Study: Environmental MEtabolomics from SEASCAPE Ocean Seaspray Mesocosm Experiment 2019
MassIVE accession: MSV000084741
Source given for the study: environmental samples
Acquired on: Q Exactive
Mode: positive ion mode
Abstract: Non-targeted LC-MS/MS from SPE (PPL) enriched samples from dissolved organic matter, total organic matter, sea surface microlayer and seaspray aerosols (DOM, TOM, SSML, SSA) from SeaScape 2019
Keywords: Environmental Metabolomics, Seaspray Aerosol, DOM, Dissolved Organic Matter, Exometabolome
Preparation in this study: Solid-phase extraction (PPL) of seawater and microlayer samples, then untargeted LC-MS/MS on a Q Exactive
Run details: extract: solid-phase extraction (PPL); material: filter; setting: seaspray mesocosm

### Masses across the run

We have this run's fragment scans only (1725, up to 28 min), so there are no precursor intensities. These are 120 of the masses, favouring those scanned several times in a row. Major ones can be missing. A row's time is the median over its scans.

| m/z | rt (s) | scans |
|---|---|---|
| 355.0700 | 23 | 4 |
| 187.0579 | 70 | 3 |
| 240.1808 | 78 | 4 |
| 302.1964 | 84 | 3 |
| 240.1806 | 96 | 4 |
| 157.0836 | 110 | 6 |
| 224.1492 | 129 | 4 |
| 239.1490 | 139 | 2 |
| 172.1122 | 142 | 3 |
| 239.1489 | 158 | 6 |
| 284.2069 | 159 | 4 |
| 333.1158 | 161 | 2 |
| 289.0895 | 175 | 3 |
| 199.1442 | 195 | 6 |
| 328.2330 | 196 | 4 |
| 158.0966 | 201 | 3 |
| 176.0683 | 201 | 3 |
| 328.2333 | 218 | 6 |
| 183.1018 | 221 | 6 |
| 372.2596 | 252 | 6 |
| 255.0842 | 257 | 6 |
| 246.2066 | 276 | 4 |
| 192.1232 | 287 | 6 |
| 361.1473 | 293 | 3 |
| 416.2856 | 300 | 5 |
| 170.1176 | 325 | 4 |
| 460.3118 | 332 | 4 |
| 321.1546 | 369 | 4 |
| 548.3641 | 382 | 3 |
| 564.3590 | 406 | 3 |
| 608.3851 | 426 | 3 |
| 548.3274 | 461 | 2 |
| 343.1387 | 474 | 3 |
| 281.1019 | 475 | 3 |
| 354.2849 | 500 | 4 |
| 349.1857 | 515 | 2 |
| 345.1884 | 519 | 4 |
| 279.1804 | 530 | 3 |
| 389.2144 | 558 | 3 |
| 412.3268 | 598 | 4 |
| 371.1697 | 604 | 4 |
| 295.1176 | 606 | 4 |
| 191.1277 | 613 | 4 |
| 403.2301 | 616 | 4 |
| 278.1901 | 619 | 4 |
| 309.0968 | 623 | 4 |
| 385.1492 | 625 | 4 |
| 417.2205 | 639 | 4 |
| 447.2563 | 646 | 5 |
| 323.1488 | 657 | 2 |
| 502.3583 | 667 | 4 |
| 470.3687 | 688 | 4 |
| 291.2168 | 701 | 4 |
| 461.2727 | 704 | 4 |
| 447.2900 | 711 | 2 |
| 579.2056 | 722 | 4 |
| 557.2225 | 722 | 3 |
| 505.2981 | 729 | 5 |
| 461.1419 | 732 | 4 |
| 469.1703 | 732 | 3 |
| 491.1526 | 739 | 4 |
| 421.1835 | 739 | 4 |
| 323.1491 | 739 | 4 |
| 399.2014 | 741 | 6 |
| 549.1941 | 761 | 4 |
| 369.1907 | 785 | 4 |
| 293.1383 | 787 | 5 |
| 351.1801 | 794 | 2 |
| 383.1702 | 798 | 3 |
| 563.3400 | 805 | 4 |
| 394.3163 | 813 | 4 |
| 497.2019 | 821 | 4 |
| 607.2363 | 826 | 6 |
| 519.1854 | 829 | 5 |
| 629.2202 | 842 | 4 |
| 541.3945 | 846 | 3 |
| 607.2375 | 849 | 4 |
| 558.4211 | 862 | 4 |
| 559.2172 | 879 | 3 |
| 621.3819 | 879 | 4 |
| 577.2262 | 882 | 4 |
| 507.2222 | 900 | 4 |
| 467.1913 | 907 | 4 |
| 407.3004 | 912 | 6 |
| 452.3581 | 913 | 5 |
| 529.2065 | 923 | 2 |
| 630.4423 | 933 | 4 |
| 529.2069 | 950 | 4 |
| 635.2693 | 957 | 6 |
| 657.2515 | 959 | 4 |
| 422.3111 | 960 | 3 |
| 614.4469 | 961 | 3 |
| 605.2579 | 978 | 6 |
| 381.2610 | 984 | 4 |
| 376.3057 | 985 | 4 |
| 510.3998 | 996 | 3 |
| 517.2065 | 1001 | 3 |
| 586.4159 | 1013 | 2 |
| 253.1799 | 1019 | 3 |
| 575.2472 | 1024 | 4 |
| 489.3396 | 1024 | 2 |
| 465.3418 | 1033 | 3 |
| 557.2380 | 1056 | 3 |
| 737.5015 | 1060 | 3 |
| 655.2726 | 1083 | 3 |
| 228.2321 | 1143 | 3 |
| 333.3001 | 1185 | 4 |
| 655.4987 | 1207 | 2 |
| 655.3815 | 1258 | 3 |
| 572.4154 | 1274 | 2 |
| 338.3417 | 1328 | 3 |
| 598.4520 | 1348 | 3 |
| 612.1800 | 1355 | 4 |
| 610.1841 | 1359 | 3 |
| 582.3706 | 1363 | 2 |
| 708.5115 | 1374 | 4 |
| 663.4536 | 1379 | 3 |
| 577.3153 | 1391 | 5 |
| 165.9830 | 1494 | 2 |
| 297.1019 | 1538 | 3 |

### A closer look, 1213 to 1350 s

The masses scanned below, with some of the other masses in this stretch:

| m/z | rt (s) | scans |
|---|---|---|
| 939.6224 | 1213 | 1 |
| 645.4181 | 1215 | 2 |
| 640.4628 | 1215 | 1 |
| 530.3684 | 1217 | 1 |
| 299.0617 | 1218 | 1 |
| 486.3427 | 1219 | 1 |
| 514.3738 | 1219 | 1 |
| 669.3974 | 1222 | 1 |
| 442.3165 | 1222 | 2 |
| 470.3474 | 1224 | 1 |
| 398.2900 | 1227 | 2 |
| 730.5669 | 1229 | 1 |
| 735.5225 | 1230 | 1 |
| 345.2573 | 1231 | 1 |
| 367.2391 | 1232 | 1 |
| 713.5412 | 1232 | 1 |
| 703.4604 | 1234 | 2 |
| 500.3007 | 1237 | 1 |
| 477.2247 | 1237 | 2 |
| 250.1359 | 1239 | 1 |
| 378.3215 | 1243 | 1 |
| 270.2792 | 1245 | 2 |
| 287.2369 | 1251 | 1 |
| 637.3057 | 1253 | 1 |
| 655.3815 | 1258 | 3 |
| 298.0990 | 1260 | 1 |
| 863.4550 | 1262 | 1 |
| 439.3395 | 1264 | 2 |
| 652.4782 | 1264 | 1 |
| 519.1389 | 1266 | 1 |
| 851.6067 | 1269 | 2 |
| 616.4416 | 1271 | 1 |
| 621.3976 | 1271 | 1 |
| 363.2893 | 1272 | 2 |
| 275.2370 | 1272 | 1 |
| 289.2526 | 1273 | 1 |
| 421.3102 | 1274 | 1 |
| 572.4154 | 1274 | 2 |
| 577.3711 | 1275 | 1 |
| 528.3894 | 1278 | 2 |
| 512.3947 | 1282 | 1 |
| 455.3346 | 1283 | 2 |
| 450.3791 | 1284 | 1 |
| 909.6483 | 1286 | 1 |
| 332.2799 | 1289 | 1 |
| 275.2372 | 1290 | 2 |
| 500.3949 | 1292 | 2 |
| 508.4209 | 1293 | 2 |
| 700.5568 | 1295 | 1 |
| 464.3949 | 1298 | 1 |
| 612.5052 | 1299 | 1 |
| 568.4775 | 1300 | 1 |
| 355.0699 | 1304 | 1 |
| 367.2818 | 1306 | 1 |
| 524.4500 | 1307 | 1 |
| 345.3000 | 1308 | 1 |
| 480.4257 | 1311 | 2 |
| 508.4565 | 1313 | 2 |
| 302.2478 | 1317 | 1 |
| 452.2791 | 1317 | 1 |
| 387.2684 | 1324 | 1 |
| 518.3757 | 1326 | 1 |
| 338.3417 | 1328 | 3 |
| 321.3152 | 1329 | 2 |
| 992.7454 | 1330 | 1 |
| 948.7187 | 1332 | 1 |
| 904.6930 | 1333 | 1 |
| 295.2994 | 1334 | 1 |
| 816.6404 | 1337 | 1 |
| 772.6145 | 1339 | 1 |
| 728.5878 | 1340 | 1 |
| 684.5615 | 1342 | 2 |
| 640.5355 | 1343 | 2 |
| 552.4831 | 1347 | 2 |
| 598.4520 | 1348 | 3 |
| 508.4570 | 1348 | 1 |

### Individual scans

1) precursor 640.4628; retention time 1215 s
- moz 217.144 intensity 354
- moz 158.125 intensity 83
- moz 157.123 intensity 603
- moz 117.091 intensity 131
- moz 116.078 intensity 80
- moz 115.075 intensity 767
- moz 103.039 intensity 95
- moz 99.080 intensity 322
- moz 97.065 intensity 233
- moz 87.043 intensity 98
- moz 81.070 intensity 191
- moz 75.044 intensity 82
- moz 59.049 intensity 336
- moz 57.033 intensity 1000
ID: Candidate ion formulas, none certain: C32H66NO11+, score 0.58. The first would be C32H62O11 as [M+NH4]+. Under C32H66NO11+: fragments: 217.144 C11H21O4+, 157.123 C9H17O2+, 117.091 C6H13O2+, 115.075 C6H11O2+, 103.039 C4H7O3+, 99.080 C6H11O+, 97.065 C6H9O+, 87.043 C4H7O2+, 81.070 C6H9+, 75.044 C3H7O2+, 59.049 C3H7O+, 57.033 C3H5O+. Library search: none.

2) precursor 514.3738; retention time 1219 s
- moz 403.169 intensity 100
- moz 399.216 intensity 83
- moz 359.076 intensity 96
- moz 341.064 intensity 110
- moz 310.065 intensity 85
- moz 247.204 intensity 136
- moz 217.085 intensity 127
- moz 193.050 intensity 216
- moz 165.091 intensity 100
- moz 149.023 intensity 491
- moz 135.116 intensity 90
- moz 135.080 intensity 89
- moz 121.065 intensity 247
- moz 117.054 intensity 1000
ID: Ion C28H52NO7+, likely [M+NH4]+ of C28H48O7; structure open.
Ranked candidates for C28H48O7 [M+NH4]+:
CCCCCCCCCc1ccc(OCCOCCOCCOCCOCCC(=O)OCC)cc1 (0.37)
none of these (0.63)
Peaks:
117.054 C5H9O3+
121.065 C8H9O+
135.080 C9H11O+
135.116 C10H15+
149.023 C8H5O3+
165.091 C10H13O2+
193.050 C10H9O4+
217.085 C13H13O3+

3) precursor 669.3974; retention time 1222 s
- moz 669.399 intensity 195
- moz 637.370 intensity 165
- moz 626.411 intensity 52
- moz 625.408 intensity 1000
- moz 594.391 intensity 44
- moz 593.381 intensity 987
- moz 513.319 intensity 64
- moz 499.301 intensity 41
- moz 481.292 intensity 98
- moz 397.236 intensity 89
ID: Ion C37H58NaO9+, likely [M+Na]+ of C37H58O9; structure open.
Peaks:
397.236 C23H34NaO4+
481.292 C28H42NaO5+
513.319 C29H46NaO6+
593.381 C35H54NaO6+ loss of C2H4O3
625.408 C36H58NaO7+ loss of CO2
637.370 C36H54NaO8+ loss of CH4O
669.399 precursor

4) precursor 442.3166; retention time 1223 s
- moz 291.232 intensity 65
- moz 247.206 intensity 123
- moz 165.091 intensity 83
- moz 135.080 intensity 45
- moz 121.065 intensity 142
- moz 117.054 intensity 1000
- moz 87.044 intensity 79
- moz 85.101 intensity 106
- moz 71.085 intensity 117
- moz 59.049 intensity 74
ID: Ion C24H44NO6+, likely [M+NH4]+ of C24H40O6; structure open.
Ranked candidates for C24H40O6 [M+NH4]+:
CCCCCCCCCc1ccc(OCCOCCOCCOCC(=O)OC)cc1 (0.43)
CCCCCCC(C)(C)c1ccc(OCCOCCOCCOCC(=O)OC)cc1 (in silico) (0.04)
none of these (0.53)
Peaks:
59.049 C3H7O+
71.085 C5H11+
85.101 C6H13+
87.044 C4H7O2+
117.054 C5H9O3+
121.065 C8H9O+
135.080 C9H11O+
165.091 C10H13O2+
247.206 C17H27O+
291.232 C19H31O2+

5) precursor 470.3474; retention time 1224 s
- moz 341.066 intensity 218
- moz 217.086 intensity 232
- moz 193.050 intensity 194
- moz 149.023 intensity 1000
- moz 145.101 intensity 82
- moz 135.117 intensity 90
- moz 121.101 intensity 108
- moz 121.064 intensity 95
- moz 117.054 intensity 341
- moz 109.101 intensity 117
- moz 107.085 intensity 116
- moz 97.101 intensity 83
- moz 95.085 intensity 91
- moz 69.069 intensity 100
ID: Ion C26H48NO6+, likely [M+NH4]+ of C26H44O6; structure open.
Peaks:
69.069 C5H9+
95.085 C7H11+
97.101 C7H13+
107.085 C8H11+
109.101 C8H13+
117.054 C5H9O3+
121.064 C8H9O+
121.101 C9H13+
135.117 C10H15+
145.101 C11H13+
149.023 C8H5O3+
193.050 C10H9O4+
217.086 C13H13O3+

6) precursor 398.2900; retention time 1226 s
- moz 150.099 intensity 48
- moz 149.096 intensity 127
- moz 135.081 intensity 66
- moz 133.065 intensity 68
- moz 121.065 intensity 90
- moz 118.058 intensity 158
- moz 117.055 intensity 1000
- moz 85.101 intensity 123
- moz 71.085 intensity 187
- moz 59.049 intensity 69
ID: Ion C22H40NO5+, likely [M+NH4]+ of C22H36O5; structure open.
Peaks:
59.049 C3H7O+
71.085 C5H11+
85.101 C6H13+
117.055 C5H9O3+
121.065 C8H9O+
133.065 C9H9O+
135.081 C9H11O+
149.096 C10H13O+

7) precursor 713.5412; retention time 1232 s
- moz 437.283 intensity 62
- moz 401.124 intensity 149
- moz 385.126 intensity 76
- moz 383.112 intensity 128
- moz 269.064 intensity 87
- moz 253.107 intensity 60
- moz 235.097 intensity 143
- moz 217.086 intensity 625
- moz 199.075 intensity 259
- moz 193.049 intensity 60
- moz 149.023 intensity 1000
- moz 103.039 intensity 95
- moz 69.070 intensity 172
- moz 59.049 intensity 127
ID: Ion C37H77O12+, likely [M+H]+ of C37H76O12; structure open. A better scan would help confirm this.
Ranked candidates for C37H76O12 [M+H]+:
CCCCOCC(C)OCC(C)OCC(C)OCC(C)OCC(C)OCC(C)OCC(C)OCC(C)OCC(C)OCC(C)OCC(C)O (0.25)
CCCCOC(C)COC(C)COC(C)COC(C)COC(C)COC(C)COC(C)COC(C)COC(C)COC(C)COC(C)CO (0.10)
none of these (0.65)
Peaks:
59.049 C3H7O+
69.070 C5H9+
103.039 C4H7O3+
149.023 C8H5O3+
193.049 C10H9O4+
199.075 C13H11O2+
217.086 C13H13O3+
235.097 C13H15O4+
253.107 C13H17O5+

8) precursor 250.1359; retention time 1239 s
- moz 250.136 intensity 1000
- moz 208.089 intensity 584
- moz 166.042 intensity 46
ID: Ion C15H21ClN+, likely [M+H]+ of C15H20ClN; structure open.
Peaks:
166.042 C9H9ClN+ loss of C6H12
208.089 C12H15ClN+ loss of C3H6
250.136 precursor

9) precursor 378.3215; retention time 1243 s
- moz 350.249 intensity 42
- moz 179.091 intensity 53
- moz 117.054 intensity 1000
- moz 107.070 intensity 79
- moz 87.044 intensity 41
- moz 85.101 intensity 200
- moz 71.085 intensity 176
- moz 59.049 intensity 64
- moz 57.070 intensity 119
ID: Ion C20H44NO5+, likely [M+NH4]+ of C20H40O5; structure open.
Ranked candidates for C20H40O5 [M+NH4]+:
methyl 2-[2-(2-tridecoxyethoxy)ethoxy]acetate, CCCCCCCCCCCCCOCCOCCOCC(=O)OC (0.43)
3-[2-(2-tridecoxyethoxy)ethoxy]propanoic acid, CCCCCCCCCCCCCOCCOCCOCCC(=O)O (0.04)
none of these (0.53)
Peaks:
57.070 C4H9+
59.049 C3H7O+
71.085 C5H11+
85.101 C6H13+
87.044 C4H7O2+
107.070 C4H11O3+
117.054 C5H9O3+
179.091 C7H15O5+

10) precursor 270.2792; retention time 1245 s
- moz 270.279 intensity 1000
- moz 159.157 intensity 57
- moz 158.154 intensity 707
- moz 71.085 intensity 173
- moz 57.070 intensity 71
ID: Ion C17H36NO+, likely [M+H]+ of C17H35NO; structure open.
Ranked candidates for C17H35NO [M+H]+:
N,N-bis(2-ethylhexyl)formamide, CCCCC(CC)CN(C=O)CC(CC)CCCC (0.28)
N,N-dioctylformamide, CCCCCCCCN(C=O)CCCCCCCC (0.06)
N-octylnonanamide, CCCCCCCCNC(=O)CCCCCCCC (0.04)
none of these (0.62)
Peaks:
57.070 C4H9+
71.085 C5H11+
158.154 C9H20NO+
270.279 precursor

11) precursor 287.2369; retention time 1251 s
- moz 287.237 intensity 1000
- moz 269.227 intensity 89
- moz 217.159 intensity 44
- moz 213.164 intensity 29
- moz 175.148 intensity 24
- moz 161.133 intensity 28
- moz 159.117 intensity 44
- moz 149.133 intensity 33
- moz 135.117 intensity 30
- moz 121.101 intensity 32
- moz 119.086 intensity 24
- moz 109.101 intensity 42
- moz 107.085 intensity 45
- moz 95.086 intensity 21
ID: Ion formula C20H31O+; adduct and structure open.
Peaks:
95.086 C7H11+
107.085 C8H11+
109.101 C8H13+
119.086 C9H11+
121.101 C9H13+
135.117 C10H15+
149.133 C11H17+
159.117 C12H15+
161.133 C12H17+
175.148 C13H19+
213.164 C16H21+ loss of C4H10O
217.159 C15H21O+ loss of C5H10
269.227 C20H29+ loss of H2O
287.237 precursor

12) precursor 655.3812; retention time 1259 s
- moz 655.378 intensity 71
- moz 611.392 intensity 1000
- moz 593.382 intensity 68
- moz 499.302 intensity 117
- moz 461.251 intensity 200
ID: Tentative composition C36H56NaO9+.
Peaks:
461.251 C24H38NaO7+
499.302 C28H44NaO6+
593.382 C35H54NaO6+ loss of CH2O3
611.392 C35H56NaO7+ loss of CO2
655.378 precursor

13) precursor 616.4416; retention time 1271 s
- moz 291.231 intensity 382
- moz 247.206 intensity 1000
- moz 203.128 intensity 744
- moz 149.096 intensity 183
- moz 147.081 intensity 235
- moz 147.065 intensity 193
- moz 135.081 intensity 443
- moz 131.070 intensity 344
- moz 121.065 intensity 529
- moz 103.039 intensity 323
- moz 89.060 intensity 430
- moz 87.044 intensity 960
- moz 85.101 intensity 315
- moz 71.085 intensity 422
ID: Ion C33H62NO9+, likely [M+NH4]+ of C33H58O9; structure open. Class: Phenol ethers.
Peaks:
71.085 C5H11+
85.101 C6H13+
87.044 C4H7O2+
103.039 C4H7O3+
121.065 C8H9O+
131.070 C6H11O3+
135.081 C9H11O+
147.065 C6H11O4+
147.081 C10H11O+
149.096 C10H13O+
203.128 C10H19O4+
247.206 C17H27O+
291.231 C19H31O2+

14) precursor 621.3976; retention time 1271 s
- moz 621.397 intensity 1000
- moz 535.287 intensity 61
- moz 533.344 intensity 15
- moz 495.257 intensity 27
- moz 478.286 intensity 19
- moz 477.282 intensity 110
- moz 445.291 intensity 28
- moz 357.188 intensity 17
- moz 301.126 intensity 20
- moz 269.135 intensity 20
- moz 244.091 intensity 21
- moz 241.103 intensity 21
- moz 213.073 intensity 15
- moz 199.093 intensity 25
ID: Elutes with scan 13, and the two masses fit one molecule, C33H58O9, as [M+NH4]+ there and [M+Na]+ here. That would make the ion C33H58NaO9+.
Peaks:
213.073 C8H14NaO5+
269.135 C12H22NaO5+
301.126 C12H22NaO7+
357.188 C16H30NaO7+
477.282 C25H42NaO7+
495.257 C24H40NaO9+
533.344 C29H50NaO7+ loss of C4H8O2
535.287 C27H44NaO9+ loss of C6H14
621.397 precursor

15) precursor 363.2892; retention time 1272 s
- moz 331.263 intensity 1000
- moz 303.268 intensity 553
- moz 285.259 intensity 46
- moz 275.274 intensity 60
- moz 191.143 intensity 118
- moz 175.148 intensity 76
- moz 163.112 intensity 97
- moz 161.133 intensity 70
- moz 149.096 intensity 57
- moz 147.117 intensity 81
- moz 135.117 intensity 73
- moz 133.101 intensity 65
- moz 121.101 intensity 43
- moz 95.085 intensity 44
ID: Ion formula C23H39O3+; adduct and structure open.
Peaks:
95.085 C7H11+
121.101 C9H13+
133.101 C10H13+
135.117 C10H15+
147.117 C11H15+
149.096 C10H13O+
161.133 C12H17+
163.112 C11H15O+
175.148 C13H19+
191.143 C13H19O+
275.274 C20H35+ loss of C3H4O3
303.268 C21H35O+ loss of C2H4O2
331.263 C22H35O2+ loss of CH4O

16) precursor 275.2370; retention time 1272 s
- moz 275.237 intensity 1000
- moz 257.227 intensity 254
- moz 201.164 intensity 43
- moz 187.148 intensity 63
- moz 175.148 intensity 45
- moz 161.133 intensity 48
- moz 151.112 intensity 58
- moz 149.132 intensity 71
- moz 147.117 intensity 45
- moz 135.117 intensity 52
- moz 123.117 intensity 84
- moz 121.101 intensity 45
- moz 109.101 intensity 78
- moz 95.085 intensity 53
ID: Ion formula C19H31O+; adduct and structure open.
Peaks:
95.085 C7H11+
109.101 C8H13+
121.101 C9H13+
123.117 C9H15+
135.117 C10H15+
147.117 C11H15+
149.132 C11H17+
151.112 C10H15O+
161.133 C12H17+
175.148 C13H19+
187.148 C14H19+ loss of C5H12O
201.164 C15H21+ loss of C4H10O
257.227 C19H29+ loss of H2O
275.237 precursor

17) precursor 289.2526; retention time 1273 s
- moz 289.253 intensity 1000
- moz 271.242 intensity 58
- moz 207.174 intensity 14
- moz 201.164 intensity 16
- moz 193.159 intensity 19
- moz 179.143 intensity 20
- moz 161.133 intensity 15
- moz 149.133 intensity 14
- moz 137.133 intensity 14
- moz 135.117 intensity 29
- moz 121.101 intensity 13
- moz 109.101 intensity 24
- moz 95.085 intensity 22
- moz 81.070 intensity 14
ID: Ion formula C20H33O+; adduct and structure open.
Peaks:
81.070 C6H9+
95.085 C7H11+
109.101 C8H13+
121.101 C9H13+
135.117 C10H15+
137.133 C10H17+
149.133 C11H17+
161.133 C12H17+
179.143 C12H19O+
193.159 C13H21O+ loss of C7H12
201.164 C15H21+ loss of C5H12O
207.174 C14H23O+ loss of C6H10
271.242 C20H31+ loss of H2O
289.253 precursor

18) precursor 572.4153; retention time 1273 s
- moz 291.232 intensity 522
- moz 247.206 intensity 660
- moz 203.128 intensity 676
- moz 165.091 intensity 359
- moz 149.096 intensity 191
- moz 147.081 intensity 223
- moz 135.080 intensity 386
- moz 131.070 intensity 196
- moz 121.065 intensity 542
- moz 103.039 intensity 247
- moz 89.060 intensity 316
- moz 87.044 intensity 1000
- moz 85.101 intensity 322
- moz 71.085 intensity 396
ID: Ion C31H58NO8+, likely [M+NH4]+ of C31H54O8; structure open.
Peaks:
71.085 C5H11+
85.101 C6H13+
87.044 C4H7O2+
103.039 C4H7O3+
121.065 C8H9O+
131.070 C6H11O3+
135.080 C9H11O+
147.081 C10H11O+
149.096 C10H13O+
165.091 C10H13O2+
203.128 C10H19O4+
247.206 C17H27O+
291.232 C19H31O2+

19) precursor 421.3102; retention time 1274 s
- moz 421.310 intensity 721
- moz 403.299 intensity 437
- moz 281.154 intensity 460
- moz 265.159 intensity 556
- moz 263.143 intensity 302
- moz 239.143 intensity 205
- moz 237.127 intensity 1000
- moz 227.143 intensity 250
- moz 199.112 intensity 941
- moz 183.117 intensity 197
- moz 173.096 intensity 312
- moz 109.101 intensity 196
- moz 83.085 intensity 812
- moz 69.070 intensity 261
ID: Ion formula C29H41O2+; adduct and structure open.
Peaks:
69.070 C5H9+
83.085 C6H11+
109.101 C8H13+
173.096 C12H13O+
183.117 C14H15+
199.112 C14H15O+
227.143 C16H19O+
237.127 C17H17O+
239.143 C17H19O+
263.143 C19H19O+
265.159 C19H21O+
281.154 C19H21O2+
403.299 C29H39O+ loss of H2O
421.310 precursor

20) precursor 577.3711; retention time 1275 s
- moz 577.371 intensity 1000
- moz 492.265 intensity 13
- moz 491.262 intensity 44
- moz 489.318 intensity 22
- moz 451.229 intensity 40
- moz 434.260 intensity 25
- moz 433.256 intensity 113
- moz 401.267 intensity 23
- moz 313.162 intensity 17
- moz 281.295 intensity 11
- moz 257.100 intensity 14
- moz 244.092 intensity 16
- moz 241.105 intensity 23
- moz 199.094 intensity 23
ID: Comes out with scan 18, and the two masses fit one molecule, C31H54O8, as [M+NH4]+ there and [M+Na]+ here. The ion is then C31H54NaO8+.
Peaks:
199.094 C8H16NaO4+
241.105 C10H18NaO5+
257.100 C10H18NaO6+
313.162 C14H26NaO6+
401.267 C23H38NaO4+
433.256 C23H38NaO6+
451.229 C22H36NaO8+
489.318 C27H46NaO6+ loss of C4H8O2
491.262 C25H40NaO8+ loss of C6H14
577.371 precursor

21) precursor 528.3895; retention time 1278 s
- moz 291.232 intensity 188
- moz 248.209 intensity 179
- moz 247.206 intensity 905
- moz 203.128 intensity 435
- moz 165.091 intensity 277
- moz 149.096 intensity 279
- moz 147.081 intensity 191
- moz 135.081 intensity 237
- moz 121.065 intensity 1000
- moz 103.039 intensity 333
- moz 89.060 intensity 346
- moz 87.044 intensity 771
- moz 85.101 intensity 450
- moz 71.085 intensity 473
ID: [M+NH4]+ of C29H50O7; a weak lead is CCCCCCCCCc1ccc(OCCOCCOCCOCCOCC(=O)OC(C)(C)C)cc1 or something close to it.
Peaks:
71.085 C5H11+
85.101 C6H13+
87.044 C4H7O2+
103.039 C4H7O3+
121.065 C8H9O+
135.081 C9H11O+
147.081 C10H11O+
149.096 C10H13O+
165.091 C10H13O2+
203.128 C10H19O4+
247.206 C17H27O+
291.232 C19H31O2+

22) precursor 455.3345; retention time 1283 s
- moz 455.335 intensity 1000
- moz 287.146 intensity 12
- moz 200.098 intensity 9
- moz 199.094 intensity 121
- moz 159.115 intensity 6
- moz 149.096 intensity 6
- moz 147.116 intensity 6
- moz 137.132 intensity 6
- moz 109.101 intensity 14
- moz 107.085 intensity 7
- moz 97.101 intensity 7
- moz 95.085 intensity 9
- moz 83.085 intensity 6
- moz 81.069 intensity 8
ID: Tentative composition C24H48NaO6+. A better scan would help confirm this.
Peaks:
81.069 C6H9+
83.085 C6H11+
95.085 C7H11+
97.101 C7H13+
107.085 C8H11+
109.101 C8H13+
137.132 C10H17+
147.116 C11H15+
149.096 C10H13O+
199.094 C8H16NaO4+
287.146 C12H24NaO6+
455.335 precursor

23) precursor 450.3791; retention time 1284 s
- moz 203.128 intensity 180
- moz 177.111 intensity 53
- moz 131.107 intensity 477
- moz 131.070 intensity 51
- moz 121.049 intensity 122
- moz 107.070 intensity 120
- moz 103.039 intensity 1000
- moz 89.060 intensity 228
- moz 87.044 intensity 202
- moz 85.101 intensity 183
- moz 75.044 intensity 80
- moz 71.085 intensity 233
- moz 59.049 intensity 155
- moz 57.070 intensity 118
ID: Tentative composition C24H52NO6+. Another ion of the same compound would help confirm this.
Peaks:
57.070 C4H9+
59.049 C3H7O+
71.085 C5H11+
75.044 C3H7O2+
85.101 C6H13+
87.044 C4H7O2+
103.039 C4H7O3+
107.070 C4H11O3+
121.049 C4H9O4+
131.070 C6H11O3+
131.107 C7H15O2+
203.128 C10H19O4+

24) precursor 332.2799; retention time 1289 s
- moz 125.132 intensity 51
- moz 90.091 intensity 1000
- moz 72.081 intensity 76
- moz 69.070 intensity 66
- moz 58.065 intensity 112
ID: Tentative composition C18H38NO4+.
Peaks:
58.065 C3H8N+
69.070 C5H9+
72.081 C4H10N+
90.091 C4H12NO+
125.132 C9H17+

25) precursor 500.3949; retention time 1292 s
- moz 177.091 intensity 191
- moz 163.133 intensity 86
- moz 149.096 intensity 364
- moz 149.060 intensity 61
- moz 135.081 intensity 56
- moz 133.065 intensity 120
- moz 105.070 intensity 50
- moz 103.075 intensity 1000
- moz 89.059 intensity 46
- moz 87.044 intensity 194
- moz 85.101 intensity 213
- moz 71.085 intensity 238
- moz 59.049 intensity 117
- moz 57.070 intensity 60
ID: Ion formula C28H54NO6+; adduct and structure open.
Peaks:
57.070 C4H9+
59.049 C3H7O+
71.085 C5H11+
85.101 C6H13+
87.044 C4H7O2+
103.075 C5H11O2+
105.070 C8H9+
133.065 C9H9O+
135.081 C9H11O+
149.060 C9H9O2+
149.096 C10H13O+
163.133 C8H19O3+
177.091 C11H13O2+

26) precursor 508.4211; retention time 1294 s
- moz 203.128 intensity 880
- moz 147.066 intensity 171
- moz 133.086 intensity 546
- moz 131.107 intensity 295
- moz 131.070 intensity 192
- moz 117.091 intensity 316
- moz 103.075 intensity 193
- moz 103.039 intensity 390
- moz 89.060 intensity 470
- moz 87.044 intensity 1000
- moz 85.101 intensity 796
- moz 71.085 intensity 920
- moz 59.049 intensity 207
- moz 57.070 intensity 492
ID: Ion C27H58NO7+, likely [M+NH4]+ of C27H54O7; structure open.
Peaks:
57.070 C4H9+
59.049 C3H7O+
71.085 C5H11+
85.101 C6H13+
87.044 C4H7O2+
103.039 C4H7O3+
103.075 C5H11O2+
117.091 C6H13O2+
131.070 C6H11O3+
131.107 C7H15O2+
147.066 C6H11O4+
203.128 C10H19O4+

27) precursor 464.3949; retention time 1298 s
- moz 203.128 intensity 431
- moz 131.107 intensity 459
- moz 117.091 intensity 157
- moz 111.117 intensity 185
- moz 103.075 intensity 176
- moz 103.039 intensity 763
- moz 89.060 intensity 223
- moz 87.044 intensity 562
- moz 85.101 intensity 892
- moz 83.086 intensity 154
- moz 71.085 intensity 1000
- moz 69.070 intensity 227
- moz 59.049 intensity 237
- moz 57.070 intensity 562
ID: Candidate ion formulas, none certain: C25H54NO6+, score 0.84. The first would be C25H50O6 as [M+NH4]+. Under C25H54NO6+: assigned ions: 203.128 C10H19O4+, 131.107 C7H15O2+, 117.091 C6H13O2+, 111.117 C8H15+, 103.075 C5H11O2+, 103.039 C4H7O3+, 87.044 C4H7O2+, 85.101 C6H13+, 83.086 C6H11+, 71.085 C5H11+, 69.070 C5H9+, 59.049 C3H7O+, 57.070 C4H9+. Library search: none.

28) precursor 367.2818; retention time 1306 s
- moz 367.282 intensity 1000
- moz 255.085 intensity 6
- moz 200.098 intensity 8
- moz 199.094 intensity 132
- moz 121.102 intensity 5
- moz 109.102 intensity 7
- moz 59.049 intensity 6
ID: Ion formula C20H40NaO4+; adduct and structure open.
Peaks:
59.049 C3H7O+
109.102 C8H13+
121.102 C9H13+
199.094 C8H16NaO4+
367.282 precursor

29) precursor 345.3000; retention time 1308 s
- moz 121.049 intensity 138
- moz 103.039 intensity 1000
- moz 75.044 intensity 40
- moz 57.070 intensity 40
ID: Ion C20H41O4+, likely [M+H]+ of C20H40O4; structure open.
Peaks:
57.070 C4H9+
75.044 C3H7O2+
103.039 C4H7O3+
121.049 C4H9O4+

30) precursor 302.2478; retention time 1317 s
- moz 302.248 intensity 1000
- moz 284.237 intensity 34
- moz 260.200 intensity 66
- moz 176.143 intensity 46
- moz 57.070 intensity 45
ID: Ion C20H32NO+, likely [M+H]+ of C20H31NO; structure open.
Peaks:
57.070 C4H9+
176.143 C12H18N+
260.200 C17H26NO+ loss of C3H6
284.237 C20H30N+ loss of H2O
302.248 precursor

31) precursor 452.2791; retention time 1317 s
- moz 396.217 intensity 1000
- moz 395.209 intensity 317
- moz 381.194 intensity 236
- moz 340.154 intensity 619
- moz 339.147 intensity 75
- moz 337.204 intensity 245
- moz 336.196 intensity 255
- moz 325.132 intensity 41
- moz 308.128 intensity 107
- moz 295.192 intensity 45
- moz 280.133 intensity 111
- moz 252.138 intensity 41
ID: Mass differences fit C4H8 to 396.217. Candidate ion formulas, none certain: C28H38NO4+, score 0.69. Under C28H38NO4+: assigned ions: 396.217 C24H30NO4+, 340.154 C20H22NO4+, 336.196 C22H26NO2+, 308.128 C19H18NO3+, 280.133 C18H18NO2+, 252.138 C17H18NO+. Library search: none.

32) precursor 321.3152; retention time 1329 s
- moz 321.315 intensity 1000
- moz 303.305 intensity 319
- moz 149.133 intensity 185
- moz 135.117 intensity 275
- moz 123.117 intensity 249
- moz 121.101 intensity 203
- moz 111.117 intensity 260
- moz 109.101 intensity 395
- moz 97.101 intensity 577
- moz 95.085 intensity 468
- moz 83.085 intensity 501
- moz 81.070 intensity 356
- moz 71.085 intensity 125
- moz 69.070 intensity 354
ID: Ion formula C22H41O+; adduct and structure open.
Peaks:
69.070 C5H9+
71.085 C5H11+
81.070 C6H9+
83.085 C6H11+
95.085 C7H11+
97.101 C7H13+
109.101 C8H13+
111.117 C8H15+
121.101 C9H13+
123.117 C9H15+
135.117 C10H15+
149.133 C11H17+
303.305 C22H39+ loss of H2O
321.315 precursor

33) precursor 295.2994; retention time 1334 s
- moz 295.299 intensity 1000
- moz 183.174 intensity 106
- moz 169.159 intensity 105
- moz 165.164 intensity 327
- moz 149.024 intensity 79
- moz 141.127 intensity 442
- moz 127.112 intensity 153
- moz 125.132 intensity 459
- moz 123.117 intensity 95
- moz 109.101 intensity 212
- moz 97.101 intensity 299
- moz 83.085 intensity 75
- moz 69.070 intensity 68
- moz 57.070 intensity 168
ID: Ion formula C20H39O+; adduct and structure open.
Peaks:
57.070 C4H9+
69.070 C5H9+
83.085 C6H11+
97.101 C7H13+
109.101 C8H13+
123.117 C9H15+
125.132 C9H17+
127.112 C8H15O+
141.127 C9H17O+
165.164 C12H21+
169.159 C11H21O+
183.174 C12H23O+
295.299 precursor

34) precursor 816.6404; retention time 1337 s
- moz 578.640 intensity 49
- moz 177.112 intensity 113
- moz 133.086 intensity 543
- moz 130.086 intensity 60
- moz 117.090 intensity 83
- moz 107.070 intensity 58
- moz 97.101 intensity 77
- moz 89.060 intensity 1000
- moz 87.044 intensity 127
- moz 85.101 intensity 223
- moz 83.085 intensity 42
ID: Ion C42H90NO13+, likely [M+NH4]+ of C42H86O13; structure open. Class: Organooxygen compounds.
Ranked candidates for C42H86O13 [M+NH4]+:
CCCCCCCCCCCCCCCCCCOCCOCCOCCOCCOCCOCCOCCOCCOCCOCCOCCOCCO (0.48)
CCCCCCCCC(CCCCCCCC)COCCOCCOCCOCCOCCOCCOCCOCCOCCOCCOCCOCCO (0.03)
none of these (0.49)
Peaks:
83.085 C6H11+
85.101 C6H13+
87.044 C4H7O2+
89.060 C4H9O2+
97.101 C7H13+
107.070 C4H11O3+
117.090 C6H13O2+
133.086 C6H13O3+
177.112 C8H17O4+

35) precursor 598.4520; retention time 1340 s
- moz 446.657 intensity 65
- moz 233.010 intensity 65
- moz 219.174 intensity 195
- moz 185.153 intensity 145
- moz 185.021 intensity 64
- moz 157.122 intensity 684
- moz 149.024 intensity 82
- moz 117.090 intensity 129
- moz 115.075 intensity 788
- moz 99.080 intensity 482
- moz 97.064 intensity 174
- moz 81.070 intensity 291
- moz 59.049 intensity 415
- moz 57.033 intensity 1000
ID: Ion C30H64NO10+, likely [M+NH4]+ of C30H60O10; structure open. Class: Organooxygen compounds.
Ranked candidates for C30H60O10 [M+NH4]+:
C=CCOCC(C)OCC(C)OCC(C)OCC(C)OCC(C)OCC(C)OCC(C)OCC(C)OCC(C)O (in silico) (0.18)
C=CCOC(C)COC(C)COC(C)COC(C)COC(C)COC(C)COC(C)COC(C)COC(C)CO (in silico) (0.05)
none of these (0.77)
Peaks:
57.033 C3H5O+
59.049 C3H7O+
81.070 C6H9+
97.064 C6H9O+
99.080 C6H11O+
115.075 C6H11O2+
117.090 C6H13O2+
149.024 C8H5O3+
157.122 C9H17O2+
185.153 C11H21O2+
219.174 C15H23O+

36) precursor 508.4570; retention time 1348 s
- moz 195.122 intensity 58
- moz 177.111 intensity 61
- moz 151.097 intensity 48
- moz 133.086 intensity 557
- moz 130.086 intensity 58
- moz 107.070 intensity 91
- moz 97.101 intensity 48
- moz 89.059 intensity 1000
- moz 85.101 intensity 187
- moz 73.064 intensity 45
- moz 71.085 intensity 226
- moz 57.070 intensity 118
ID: Ion C28H62NO6+, likely [M+NH4]+ of C28H58O6; structure open. Class: Organooxygen compounds.
Ranked candidates for C28H58O6 [M+NH4]+:
2-[2-[2-[2-(2-octadecoxyethoxy)ethoxy]ethoxy]ethoxy]ethanol, CCCCCCCCCCCCCCCCCCOCCOCCOCCOCCOCCO (0.49)
none of these (0.51)
Peaks:
57.070 C4H9+
71.085 C5H11+
73.064 C4H9O+
85.101 C6H13+
97.101 C7H13+
107.070 C4H11O3+
151.097 C6H15O4+
195.122 C8H19O5+

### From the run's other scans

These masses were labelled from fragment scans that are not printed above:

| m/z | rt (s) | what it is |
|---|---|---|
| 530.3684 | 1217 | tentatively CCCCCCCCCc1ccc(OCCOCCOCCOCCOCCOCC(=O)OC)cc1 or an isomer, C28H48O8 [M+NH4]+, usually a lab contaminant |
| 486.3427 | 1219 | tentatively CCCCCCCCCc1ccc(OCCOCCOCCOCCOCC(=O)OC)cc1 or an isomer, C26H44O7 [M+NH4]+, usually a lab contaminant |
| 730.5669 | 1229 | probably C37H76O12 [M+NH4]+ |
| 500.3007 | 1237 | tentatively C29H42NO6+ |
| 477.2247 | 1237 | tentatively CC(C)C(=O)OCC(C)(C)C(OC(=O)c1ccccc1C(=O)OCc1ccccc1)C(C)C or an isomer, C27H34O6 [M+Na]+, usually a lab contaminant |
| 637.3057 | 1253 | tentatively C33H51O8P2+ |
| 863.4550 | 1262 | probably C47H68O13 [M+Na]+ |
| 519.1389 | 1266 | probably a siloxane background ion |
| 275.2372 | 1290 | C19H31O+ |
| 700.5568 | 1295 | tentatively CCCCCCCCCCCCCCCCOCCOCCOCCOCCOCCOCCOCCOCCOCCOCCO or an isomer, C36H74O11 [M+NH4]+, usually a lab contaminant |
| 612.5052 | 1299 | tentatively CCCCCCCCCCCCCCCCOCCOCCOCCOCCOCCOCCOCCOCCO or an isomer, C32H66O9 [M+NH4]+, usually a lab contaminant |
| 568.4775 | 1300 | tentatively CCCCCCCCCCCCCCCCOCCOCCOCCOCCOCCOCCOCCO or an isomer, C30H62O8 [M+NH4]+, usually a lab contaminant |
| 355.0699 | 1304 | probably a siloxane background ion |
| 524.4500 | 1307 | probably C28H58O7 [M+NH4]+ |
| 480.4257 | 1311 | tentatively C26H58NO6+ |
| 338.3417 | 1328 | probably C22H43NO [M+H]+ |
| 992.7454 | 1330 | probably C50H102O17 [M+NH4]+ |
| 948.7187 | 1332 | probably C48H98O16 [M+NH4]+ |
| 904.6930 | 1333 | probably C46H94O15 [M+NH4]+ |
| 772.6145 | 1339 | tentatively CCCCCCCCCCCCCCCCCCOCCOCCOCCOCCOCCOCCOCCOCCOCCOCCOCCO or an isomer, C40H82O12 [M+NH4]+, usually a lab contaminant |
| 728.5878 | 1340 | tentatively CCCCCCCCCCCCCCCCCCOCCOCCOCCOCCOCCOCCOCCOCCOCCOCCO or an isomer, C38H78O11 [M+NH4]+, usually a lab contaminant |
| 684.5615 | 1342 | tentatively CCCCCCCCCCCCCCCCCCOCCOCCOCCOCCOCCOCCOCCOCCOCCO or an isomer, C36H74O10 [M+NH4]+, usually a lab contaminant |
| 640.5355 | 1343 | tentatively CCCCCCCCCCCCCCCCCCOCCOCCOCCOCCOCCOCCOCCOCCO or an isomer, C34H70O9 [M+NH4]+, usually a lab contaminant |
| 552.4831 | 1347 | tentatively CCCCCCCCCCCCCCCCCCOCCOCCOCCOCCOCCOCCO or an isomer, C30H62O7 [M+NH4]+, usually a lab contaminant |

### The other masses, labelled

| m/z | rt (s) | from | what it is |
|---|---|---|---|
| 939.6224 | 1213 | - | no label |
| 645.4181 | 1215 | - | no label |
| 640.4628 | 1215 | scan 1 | no label |
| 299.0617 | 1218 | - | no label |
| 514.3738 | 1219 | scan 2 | probably C28H48O7 [M+NH4]+ |
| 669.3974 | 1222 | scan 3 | probably C37H58O9 [M+Na]+ |
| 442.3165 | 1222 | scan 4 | probably C24H40O6 [M+NH4]+, in a PEG-type series, so probably a contaminant |
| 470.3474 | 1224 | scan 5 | probably C26H44O6 [M+NH4]+ |
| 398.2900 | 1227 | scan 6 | probably C22H36O5 [M+NH4]+, in a PEG-type series, so probably a contaminant |
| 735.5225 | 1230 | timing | probably [M+Na]+ of the molecule that gives 713.5412 (C37H76O12) |
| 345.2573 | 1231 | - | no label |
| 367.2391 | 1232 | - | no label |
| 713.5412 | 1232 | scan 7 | probably C37H76O12 [M+H]+ |
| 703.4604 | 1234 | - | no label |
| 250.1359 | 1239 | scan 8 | probably C15H20ClN [M+H]+ |
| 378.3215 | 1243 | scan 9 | probably C20H40O5 [M+NH4]+ |
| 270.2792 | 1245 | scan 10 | probably C17H35NO [M+H]+ |
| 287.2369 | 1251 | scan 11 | C20H31O+ |
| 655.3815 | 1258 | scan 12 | tentatively C36H56NaO9+ |
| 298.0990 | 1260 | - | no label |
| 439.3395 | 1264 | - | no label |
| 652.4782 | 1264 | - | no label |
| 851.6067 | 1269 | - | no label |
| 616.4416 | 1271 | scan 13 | probably C33H58O9 [M+NH4]+ |
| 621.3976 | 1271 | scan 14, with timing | probably [M+Na]+ of the molecule that gives 616.4416 (C33H58O9) |
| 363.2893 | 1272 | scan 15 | C23H39O3+ |
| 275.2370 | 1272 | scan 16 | C19H31O+ |
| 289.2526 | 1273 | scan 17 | C20H33O+ |
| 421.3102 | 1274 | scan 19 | C29H41O2+ |
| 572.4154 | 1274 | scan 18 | probably C31H54O8 [M+NH4]+ |
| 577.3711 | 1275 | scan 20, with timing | probably [M+Na]+ of the molecule that gives 572.4154 (C31H54O8) |
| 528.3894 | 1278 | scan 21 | tentatively CCCCCCCCCc1ccc(OCCOCCOCCOCCOCC(=O)OC(C)(C)C)cc1 or an isomer, C29H50O7 [M+NH4]+, usually a lab contaminant |
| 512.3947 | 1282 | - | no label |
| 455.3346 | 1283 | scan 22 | tentatively C24H48NaO6+ |
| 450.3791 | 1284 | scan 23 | tentatively C24H52NO6+ |
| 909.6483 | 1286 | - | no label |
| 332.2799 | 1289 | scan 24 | tentatively C18H38NO4+ |
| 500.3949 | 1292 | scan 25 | C28H54NO6+ |
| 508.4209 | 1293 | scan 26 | probably C27H54O7 [M+NH4]+ |
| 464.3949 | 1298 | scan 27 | no label |
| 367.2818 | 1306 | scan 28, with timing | probably [M+Na]+ of the molecule that gives 345.3000 (C20H40O4) |
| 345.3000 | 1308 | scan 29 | probably C20H40O4 [M+H]+ |
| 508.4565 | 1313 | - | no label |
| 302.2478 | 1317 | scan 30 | probably C20H31NO [M+H]+ |
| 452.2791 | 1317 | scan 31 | no label |
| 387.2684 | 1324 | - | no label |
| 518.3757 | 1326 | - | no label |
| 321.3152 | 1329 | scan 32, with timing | probably [M+H-NH3]+ of the molecule that gives 338.3417 (C22H43NO) |
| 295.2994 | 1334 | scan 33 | C20H39O+ |
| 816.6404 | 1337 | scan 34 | probably C42H86O13 [M+NH4]+ |
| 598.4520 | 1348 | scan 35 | probably C30H60O10 [M+NH4]+ |
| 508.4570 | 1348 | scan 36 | probably C28H58O6 [M+NH4]+ |

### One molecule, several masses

- At 1232 s, 2 masses probably come from one molecule, C37H76O12: 713.5412 [M+H]+ and 735.5225 [M+Na]+.
- At 1271 s, 2 masses probably come from one molecule, C33H58O9: 616.4416 [M+NH4]+ and 621.3976 [M+Na]+.
- At 1274 s, 2 masses probably come from one molecule, C31H54O8: 572.4154 [M+NH4]+ and 577.3711 [M+Na]+.
- At 1308 s, 2 masses probably come from one molecule, C20H40O4: 345.3000 [M+H]+ and 367.2818 [M+Na]+.
- At 1328 s, 2 masses probably come from one molecule, C22H43NO: 338.3417 [M+H]+ and 321.3152 [M+H-NH3]+.